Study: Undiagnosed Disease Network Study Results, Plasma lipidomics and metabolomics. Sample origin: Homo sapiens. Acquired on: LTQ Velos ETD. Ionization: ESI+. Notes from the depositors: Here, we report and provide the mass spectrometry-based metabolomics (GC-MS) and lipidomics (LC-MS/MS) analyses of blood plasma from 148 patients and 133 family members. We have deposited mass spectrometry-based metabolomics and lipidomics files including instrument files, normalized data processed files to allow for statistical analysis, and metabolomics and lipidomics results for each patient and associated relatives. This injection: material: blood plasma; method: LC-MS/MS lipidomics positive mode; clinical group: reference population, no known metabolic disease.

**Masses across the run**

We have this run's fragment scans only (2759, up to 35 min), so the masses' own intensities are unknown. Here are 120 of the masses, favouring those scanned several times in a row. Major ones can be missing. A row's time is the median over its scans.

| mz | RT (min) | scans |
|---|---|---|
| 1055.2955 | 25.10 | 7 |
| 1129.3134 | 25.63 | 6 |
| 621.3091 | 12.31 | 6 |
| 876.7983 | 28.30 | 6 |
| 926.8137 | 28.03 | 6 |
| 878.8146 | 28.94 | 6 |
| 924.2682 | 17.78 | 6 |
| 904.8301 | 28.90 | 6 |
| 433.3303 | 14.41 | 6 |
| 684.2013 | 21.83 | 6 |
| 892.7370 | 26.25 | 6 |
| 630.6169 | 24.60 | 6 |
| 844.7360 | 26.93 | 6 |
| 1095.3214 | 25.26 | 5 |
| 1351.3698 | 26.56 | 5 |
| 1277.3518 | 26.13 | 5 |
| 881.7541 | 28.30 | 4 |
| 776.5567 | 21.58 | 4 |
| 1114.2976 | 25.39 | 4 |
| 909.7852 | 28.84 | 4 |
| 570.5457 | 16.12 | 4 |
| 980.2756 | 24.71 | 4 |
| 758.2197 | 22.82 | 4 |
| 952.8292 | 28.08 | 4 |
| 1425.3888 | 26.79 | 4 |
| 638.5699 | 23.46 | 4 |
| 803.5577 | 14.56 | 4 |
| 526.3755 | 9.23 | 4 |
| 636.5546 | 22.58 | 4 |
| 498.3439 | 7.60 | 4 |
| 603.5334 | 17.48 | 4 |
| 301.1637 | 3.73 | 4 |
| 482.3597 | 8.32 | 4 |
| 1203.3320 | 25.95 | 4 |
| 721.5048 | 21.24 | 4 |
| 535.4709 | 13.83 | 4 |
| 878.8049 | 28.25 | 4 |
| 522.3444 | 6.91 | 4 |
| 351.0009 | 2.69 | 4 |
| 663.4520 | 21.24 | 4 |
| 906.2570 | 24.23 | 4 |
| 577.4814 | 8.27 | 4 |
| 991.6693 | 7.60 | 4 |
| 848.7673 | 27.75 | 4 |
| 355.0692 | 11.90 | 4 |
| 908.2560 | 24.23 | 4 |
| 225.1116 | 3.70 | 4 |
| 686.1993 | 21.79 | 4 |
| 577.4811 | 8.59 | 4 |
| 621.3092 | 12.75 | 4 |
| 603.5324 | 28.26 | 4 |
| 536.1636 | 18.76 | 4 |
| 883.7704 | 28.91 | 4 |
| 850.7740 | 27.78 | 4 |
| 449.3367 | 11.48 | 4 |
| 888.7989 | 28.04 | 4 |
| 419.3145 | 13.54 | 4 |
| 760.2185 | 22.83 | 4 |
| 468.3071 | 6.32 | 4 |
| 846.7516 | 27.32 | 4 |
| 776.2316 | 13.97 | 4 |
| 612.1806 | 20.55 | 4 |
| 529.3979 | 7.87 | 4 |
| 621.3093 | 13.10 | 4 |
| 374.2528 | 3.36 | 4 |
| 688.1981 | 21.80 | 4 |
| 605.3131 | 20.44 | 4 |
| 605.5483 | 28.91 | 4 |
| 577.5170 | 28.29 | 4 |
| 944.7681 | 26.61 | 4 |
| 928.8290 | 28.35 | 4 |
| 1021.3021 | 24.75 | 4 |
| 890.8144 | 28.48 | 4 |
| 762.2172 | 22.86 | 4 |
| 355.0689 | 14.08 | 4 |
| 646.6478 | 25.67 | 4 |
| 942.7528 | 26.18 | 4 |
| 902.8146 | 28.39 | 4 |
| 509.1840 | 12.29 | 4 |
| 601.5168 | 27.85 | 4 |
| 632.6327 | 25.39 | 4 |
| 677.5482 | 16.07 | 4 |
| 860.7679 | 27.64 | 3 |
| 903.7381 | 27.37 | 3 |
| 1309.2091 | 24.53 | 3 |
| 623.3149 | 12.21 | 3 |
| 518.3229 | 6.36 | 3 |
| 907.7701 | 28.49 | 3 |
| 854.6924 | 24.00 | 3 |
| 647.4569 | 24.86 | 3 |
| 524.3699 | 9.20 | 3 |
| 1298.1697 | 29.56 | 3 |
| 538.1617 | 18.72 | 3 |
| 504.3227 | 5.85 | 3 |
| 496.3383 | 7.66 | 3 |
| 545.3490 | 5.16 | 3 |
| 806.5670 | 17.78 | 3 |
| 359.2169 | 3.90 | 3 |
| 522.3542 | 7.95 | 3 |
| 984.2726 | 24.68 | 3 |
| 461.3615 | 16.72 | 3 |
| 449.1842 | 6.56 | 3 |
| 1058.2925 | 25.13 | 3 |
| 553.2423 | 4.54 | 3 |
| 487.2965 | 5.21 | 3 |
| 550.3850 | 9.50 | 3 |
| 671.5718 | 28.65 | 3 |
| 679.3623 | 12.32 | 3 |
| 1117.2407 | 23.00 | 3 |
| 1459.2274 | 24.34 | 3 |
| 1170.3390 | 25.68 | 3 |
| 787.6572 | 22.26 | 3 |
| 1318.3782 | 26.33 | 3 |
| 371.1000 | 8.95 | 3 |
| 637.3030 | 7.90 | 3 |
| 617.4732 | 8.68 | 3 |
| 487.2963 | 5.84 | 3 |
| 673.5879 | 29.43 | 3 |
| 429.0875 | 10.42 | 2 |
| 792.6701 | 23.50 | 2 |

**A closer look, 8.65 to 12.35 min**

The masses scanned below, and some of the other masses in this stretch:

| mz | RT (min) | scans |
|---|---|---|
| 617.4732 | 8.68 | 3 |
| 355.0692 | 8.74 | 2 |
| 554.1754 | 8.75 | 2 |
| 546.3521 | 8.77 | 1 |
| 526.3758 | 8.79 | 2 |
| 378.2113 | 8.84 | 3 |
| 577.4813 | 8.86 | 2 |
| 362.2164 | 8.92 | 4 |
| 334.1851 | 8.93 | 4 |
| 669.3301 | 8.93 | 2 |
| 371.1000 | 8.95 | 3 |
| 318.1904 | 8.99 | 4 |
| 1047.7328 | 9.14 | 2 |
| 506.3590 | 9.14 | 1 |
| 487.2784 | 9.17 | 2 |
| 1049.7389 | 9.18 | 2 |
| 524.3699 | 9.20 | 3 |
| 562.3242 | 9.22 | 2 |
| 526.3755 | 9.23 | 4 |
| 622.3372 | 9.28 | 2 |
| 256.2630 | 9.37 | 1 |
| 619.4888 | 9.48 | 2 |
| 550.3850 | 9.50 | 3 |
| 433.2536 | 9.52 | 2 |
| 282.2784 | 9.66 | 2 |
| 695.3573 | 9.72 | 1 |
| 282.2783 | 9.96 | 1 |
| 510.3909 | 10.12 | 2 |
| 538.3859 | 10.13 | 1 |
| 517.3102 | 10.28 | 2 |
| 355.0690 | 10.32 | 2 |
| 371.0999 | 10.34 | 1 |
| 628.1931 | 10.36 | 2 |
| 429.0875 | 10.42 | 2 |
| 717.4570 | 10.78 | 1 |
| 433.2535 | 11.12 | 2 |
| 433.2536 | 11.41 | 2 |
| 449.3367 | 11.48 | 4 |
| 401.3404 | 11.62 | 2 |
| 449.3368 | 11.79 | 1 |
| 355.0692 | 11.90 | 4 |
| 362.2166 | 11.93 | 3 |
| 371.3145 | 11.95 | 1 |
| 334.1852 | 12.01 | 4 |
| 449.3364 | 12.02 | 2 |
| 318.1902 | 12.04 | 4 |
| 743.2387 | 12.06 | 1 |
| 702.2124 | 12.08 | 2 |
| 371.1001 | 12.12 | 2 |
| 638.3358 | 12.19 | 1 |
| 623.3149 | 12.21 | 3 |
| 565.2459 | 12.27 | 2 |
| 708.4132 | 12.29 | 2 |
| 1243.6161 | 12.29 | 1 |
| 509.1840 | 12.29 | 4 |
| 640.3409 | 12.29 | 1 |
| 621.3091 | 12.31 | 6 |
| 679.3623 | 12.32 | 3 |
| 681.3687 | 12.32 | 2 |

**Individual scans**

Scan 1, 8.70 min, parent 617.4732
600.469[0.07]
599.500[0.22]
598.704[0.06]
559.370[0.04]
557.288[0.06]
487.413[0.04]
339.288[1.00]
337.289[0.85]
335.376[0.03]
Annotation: Best ion formula, uncertain: C36H66NaO6+. A better scan would help confirm this.
Peak assignments:
337.289 C25H37+
339.288 C21H39O3+

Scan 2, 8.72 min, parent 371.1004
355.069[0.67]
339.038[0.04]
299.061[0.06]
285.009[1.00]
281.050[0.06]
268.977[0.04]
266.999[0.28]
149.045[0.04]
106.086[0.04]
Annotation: Reads as siloxane background ion. A better scan would help confirm this.

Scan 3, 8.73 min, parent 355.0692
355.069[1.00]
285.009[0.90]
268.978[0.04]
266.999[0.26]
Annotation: Reads as siloxane background ion.

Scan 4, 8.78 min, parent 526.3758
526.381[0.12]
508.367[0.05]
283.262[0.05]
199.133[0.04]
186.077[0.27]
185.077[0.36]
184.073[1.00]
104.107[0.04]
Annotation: Best ion formula, uncertain: C26H55NO7P+. What was isolated is the M+2 isotope of that ion.

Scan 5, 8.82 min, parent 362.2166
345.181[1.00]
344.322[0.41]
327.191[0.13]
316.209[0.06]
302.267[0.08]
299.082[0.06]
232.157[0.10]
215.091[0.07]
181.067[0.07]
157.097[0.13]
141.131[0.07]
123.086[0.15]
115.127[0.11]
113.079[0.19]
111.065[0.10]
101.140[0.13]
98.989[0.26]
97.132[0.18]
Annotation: Ion formula C17H32NO7+; adduct and structure open. A better scan would help confirm this.

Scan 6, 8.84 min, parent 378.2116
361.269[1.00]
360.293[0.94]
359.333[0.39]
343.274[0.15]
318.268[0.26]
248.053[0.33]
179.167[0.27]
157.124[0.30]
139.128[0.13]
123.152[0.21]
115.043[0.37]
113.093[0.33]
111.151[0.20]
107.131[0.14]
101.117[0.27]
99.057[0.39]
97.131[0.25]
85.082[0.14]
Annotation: Best ion formula, uncertain: C17H32NO8+. A better scan would help confirm this. Some main peaks are unassigned, so the spectrum may be mixed.

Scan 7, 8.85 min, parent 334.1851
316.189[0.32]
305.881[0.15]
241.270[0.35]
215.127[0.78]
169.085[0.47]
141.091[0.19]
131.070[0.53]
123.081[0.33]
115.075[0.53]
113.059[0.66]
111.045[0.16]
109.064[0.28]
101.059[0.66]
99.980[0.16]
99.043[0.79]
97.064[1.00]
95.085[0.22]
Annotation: Best ion formula, uncertain: C15H28NO7+. The call may need more than this one scan.
Peak assignments:
95.085 C7H11+
97.064 C6H9O+
99.043 C5H7O2+
101.059 C5H9O2+
109.064 C7H9O+
113.059 C6H9O2+
115.075 C6H11O2+
123.081 C8H11O+
131.070 C6H11O3+
141.091 C8H13O2+
169.085 C9H13O3+
215.127 C11H19O4+

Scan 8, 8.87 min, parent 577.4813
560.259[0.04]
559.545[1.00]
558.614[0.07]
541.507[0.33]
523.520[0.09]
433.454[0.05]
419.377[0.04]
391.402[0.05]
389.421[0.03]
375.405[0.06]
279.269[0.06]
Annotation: Ion formula C36H65O5+; adduct and structure open. A better scan would help confirm this. Some main peaks are unassigned, so the spectrum may be mixed.

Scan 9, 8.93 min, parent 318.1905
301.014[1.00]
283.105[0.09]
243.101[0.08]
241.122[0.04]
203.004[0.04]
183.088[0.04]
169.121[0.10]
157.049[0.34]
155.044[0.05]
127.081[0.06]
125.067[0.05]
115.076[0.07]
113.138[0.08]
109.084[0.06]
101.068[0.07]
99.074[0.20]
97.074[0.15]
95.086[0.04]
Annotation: Ion formula C15H28NO6+; adduct and structure open. A better scan would help confirm this. Some main peaks are unassigned, so the spectrum may be mixed.

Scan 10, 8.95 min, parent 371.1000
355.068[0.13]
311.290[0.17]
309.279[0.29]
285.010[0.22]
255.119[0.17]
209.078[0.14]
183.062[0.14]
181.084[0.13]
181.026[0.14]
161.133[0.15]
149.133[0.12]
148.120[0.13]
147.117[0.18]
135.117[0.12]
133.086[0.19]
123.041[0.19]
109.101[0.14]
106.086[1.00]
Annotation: Reads as siloxane background ion. A better scan would help confirm this.

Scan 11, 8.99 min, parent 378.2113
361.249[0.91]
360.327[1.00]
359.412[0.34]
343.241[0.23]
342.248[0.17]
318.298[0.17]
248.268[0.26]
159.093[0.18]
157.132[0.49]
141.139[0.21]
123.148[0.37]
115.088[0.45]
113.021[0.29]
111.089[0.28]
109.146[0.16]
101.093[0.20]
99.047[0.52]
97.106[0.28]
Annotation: Small ions: 141.139 C8H17N2+. No formula scored well. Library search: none.

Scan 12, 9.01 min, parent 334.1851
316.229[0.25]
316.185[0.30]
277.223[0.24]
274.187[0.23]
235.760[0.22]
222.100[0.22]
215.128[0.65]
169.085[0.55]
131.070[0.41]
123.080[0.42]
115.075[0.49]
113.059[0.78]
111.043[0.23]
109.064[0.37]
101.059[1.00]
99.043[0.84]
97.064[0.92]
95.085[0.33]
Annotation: Best ion formula, uncertain: C15H28NO7+. The call may need more than this one scan.
Peak assignments:
95.085 C7H11+
97.064 C6H9O+
99.043 C5H7O2+
101.059 C5H9O2+
109.064 C7H9O+
111.043 C6H7O2+
113.059 C6H9O2+
115.075 C6H11O2+
123.080 C8H11O+
131.070 C6H11O3+
169.085 C9H13O3+
215.128 C11H19O4+

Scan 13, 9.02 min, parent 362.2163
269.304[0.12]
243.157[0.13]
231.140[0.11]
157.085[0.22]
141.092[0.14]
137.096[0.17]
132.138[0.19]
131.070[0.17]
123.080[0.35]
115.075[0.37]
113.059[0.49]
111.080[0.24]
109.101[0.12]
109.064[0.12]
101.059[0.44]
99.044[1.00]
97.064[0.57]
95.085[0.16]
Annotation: Likely formula C17H28O7 ([M+NH4]+, ion C17H32NO7+).
Peak assignments:
95.085 C7H11+
97.064 C6H9O+
99.044 C5H7O2+
101.059 C5H9O2+
109.064 C7H9O+
109.101 C8H13+
111.080 C7H11O+
113.059 C6H9O2+
115.075 C6H11O2+
123.080 C8H11O+
131.070 C6H11O3+
137.096 C9H13O+
157.085 C8H13O3+

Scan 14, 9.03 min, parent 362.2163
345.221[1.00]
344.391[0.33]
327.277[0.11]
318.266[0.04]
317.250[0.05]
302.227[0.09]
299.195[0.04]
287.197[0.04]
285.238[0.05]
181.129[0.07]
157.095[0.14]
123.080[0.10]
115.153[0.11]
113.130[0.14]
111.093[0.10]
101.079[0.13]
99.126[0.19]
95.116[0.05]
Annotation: Ion formula C17H32NO7+; adduct and structure open. A better scan would help confirm this. Some main peaks are unassigned, so the spectrum may be mixed.

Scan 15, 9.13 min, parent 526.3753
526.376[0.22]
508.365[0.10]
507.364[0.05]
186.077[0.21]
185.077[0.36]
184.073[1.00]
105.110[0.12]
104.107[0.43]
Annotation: Best ion formula, uncertain: C26H55NO7P+. What was isolated is the M+2 isotope of that ion.

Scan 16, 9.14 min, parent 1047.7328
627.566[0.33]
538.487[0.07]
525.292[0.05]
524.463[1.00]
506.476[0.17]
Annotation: Ion formula C52H109N2O14P2+; adduct and structure open. A better scan would help confirm this. Some main peaks are unassigned, so the spectrum may be mixed.

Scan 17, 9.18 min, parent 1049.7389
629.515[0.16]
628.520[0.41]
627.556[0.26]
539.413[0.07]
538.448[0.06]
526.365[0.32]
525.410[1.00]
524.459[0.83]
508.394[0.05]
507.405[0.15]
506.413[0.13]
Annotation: Ion formula C52H109N2O14P2+; adduct and structure open. What was isolated is the M+2 isotope of that ion.

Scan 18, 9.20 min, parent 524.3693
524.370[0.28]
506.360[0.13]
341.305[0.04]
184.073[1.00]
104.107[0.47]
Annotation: lysophosphatidylcholine; LPC 18:0; C26H54NO7P; [M+H]+.
Peak assignments:
104.107 C5H14NO+
184.073 C5H15NO4P+
506.360 C26H53NO6P+ (H2O lost)
524.370 C26H55NO7P+ (precursor)

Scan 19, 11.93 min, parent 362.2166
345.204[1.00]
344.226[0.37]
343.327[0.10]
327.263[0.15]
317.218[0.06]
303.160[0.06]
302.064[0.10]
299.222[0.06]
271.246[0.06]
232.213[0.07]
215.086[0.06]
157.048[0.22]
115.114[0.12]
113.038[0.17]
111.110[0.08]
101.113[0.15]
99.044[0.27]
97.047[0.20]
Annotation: Ion formula C17H32NO7+; adduct and structure open. A better scan would help confirm this. Some main peaks are unassigned, so the spectrum may be mixed.

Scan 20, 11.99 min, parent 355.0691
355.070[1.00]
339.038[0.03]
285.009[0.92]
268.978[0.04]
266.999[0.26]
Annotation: Reads as siloxane background ion.

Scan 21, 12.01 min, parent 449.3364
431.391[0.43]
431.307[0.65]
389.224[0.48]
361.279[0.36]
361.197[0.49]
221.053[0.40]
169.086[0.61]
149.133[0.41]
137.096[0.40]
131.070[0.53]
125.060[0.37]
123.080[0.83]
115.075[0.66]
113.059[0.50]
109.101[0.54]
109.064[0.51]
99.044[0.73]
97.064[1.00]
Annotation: Best ion formula, uncertain: C26H45N2O4+. A better scan would help confirm this.
Peak assignments:
97.064 C6H9O+
99.044 C5H7O2+
109.064 C7H9O+
109.101 C8H13+
113.059 C6H9O2+
115.075 C6H11O2+
123.080 C8H11O+
125.060 C7H9O2+
131.070 C6H11O3+
137.096 C9H13O+
149.133 C11H17+
169.086 C9H13O3+

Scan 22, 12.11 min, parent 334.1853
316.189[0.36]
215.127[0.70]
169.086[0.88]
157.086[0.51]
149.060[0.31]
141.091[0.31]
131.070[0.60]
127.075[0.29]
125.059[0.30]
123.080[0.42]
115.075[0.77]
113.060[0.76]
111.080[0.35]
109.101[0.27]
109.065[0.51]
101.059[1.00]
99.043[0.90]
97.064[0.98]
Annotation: Likely formula C15H24O7 ([M+NH4]+, ion C15H28NO7+). A better scan would help confirm this.
Peak assignments:
97.064 C6H9O+
99.043 C5H7O2+
101.059 C5H9O2+
109.065 C7H9O+
109.101 C8H13+
111.080 C7H11O+
113.060 C6H9O2+
115.075 C6H11O2+
123.080 C8H11O+
125.059 C7H9O2+
127.075 C7H11O2+
131.070 C6H11O3+
141.091 C8H13O2+
149.060 C9H9O2+
157.086 C8H13O3+
169.086 C9H13O3+
215.127 C11H19O4+

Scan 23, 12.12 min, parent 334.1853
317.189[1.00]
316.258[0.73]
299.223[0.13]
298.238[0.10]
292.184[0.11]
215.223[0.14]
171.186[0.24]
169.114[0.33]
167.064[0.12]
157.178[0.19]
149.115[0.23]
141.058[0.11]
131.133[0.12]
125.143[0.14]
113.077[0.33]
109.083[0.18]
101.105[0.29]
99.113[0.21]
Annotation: Ion formula C15H28NO7+; adduct and structure open. A better scan would help confirm this. Some main peaks are unassigned, so the spectrum may be mixed.

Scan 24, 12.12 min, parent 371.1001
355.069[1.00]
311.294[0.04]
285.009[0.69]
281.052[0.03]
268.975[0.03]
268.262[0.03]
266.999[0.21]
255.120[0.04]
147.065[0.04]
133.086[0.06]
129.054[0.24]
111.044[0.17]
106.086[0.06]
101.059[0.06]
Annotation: Small ions: 133.086 C6H13O3+, 129.054 C6H9O3+, 111.044 C6H7O2+, 106.086 C4H12NO2+, 101.059 C5H9O2+. No formula scored well. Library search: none.

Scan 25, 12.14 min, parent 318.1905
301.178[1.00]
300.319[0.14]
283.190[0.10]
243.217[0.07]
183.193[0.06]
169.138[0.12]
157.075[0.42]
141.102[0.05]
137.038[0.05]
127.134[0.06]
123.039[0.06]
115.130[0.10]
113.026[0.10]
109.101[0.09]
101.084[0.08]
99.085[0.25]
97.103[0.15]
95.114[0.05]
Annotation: Best ion formula, uncertain: C15H28NO6+. A better scan would help confirm this. Some main peaks are unassigned, so the spectrum may be mixed.

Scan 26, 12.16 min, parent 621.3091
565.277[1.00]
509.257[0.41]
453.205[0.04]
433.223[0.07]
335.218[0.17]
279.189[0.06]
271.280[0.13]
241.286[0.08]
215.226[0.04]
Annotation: Ion formula C33H51O7P2+; adduct and structure open. A better scan would help confirm this. Some main peaks are unassigned, so the spectrum may be mixed.

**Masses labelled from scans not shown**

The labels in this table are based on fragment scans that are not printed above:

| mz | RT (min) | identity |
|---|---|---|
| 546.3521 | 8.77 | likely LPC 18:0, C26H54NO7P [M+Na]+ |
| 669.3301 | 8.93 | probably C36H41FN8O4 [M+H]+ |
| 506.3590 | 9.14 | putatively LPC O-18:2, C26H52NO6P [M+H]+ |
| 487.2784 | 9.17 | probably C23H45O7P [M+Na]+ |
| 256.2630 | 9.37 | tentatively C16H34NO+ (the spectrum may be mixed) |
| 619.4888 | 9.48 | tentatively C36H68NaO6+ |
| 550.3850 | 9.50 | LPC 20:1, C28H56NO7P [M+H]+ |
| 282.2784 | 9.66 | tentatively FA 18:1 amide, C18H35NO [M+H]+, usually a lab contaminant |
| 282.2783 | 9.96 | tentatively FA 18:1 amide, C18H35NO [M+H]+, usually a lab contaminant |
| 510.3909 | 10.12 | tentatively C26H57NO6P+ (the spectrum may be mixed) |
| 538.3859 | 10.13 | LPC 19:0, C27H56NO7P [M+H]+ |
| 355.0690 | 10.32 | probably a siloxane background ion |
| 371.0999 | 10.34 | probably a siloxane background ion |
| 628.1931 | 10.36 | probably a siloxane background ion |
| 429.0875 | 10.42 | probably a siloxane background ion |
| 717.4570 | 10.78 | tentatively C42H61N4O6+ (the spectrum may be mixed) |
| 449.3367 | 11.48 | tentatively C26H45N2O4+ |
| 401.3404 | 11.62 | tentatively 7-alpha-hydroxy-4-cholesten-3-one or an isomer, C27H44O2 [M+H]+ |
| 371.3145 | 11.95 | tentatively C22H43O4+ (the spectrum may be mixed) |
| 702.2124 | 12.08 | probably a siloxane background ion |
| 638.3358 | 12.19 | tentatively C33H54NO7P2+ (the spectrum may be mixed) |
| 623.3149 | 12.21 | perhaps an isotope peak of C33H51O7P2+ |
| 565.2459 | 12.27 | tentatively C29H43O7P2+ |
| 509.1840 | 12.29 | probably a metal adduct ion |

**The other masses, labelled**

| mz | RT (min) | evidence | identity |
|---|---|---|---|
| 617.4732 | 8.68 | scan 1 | tentatively C36H66NaO6+ |
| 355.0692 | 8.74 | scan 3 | probably a siloxane background ion |
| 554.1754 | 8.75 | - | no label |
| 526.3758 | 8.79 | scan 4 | perhaps an isotope peak of C26H55NO7P+ |
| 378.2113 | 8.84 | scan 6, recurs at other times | tentatively C17H32NO8+ (the spectrum may be mixed) (perhaps background, or a peak's tail) |
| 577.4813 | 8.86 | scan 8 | probably C36H65O5+ (the spectrum may be mixed) |
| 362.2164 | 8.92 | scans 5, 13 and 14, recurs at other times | probably C17H28O7 [M+NH4]+ (perhaps background, or a peak's tail) |
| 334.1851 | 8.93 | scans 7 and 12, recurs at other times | tentatively C15H28NO7+ (perhaps background, or a peak's tail) |
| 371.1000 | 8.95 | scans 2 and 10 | probably a siloxane background ion |
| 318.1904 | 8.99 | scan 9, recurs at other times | probably C15H28NO6+ (the spectrum may be mixed) (perhaps background, or a peak's tail) |
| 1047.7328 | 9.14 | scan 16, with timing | probably [2M+H]+ of the molecule that gives 524.3699 (LPC 18:0) |
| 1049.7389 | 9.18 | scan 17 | perhaps an isotope peak of C52H109N2O14P2+ |
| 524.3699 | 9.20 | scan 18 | LPC 18:0, C26H54NO7P [M+H]+ |
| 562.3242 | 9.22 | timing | probably [M+K]+ of the molecule that gives 524.3699 (LPC 18:0) |
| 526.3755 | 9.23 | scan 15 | perhaps an isotope peak of C26H55NO7P+ |
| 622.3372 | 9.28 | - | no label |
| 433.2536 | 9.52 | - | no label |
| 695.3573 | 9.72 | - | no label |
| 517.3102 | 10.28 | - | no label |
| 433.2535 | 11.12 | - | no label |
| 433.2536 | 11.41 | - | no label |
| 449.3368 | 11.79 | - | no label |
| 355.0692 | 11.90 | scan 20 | probably a siloxane background ion |
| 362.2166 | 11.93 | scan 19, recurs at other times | probably C17H32NO7+ (the spectrum may be mixed) (perhaps background, or a peak's tail) |
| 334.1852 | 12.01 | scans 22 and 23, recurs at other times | probably C15H24O7 [M+NH4]+ (perhaps background, or a peak's tail) |
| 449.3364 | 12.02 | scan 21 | tentatively C26H45N2O4+ |
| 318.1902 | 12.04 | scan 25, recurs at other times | tentatively C15H28NO6+ (the spectrum may be mixed) (perhaps background, or a peak's tail) |
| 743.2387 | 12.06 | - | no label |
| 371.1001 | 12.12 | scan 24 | no label |
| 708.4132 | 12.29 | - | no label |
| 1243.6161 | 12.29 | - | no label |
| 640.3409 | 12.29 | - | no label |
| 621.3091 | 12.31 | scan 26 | probably C33H51O7P2+ (the spectrum may be mixed) |
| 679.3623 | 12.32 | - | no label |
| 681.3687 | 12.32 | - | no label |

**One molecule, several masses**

- At 9.20 min, 3 masses probably come from one molecule, LPC 18:0 (C26H54NO7P): 524.3699 [M+H]+, 562.3242 [M+K]+ and 1047.7328 [2M+H]+.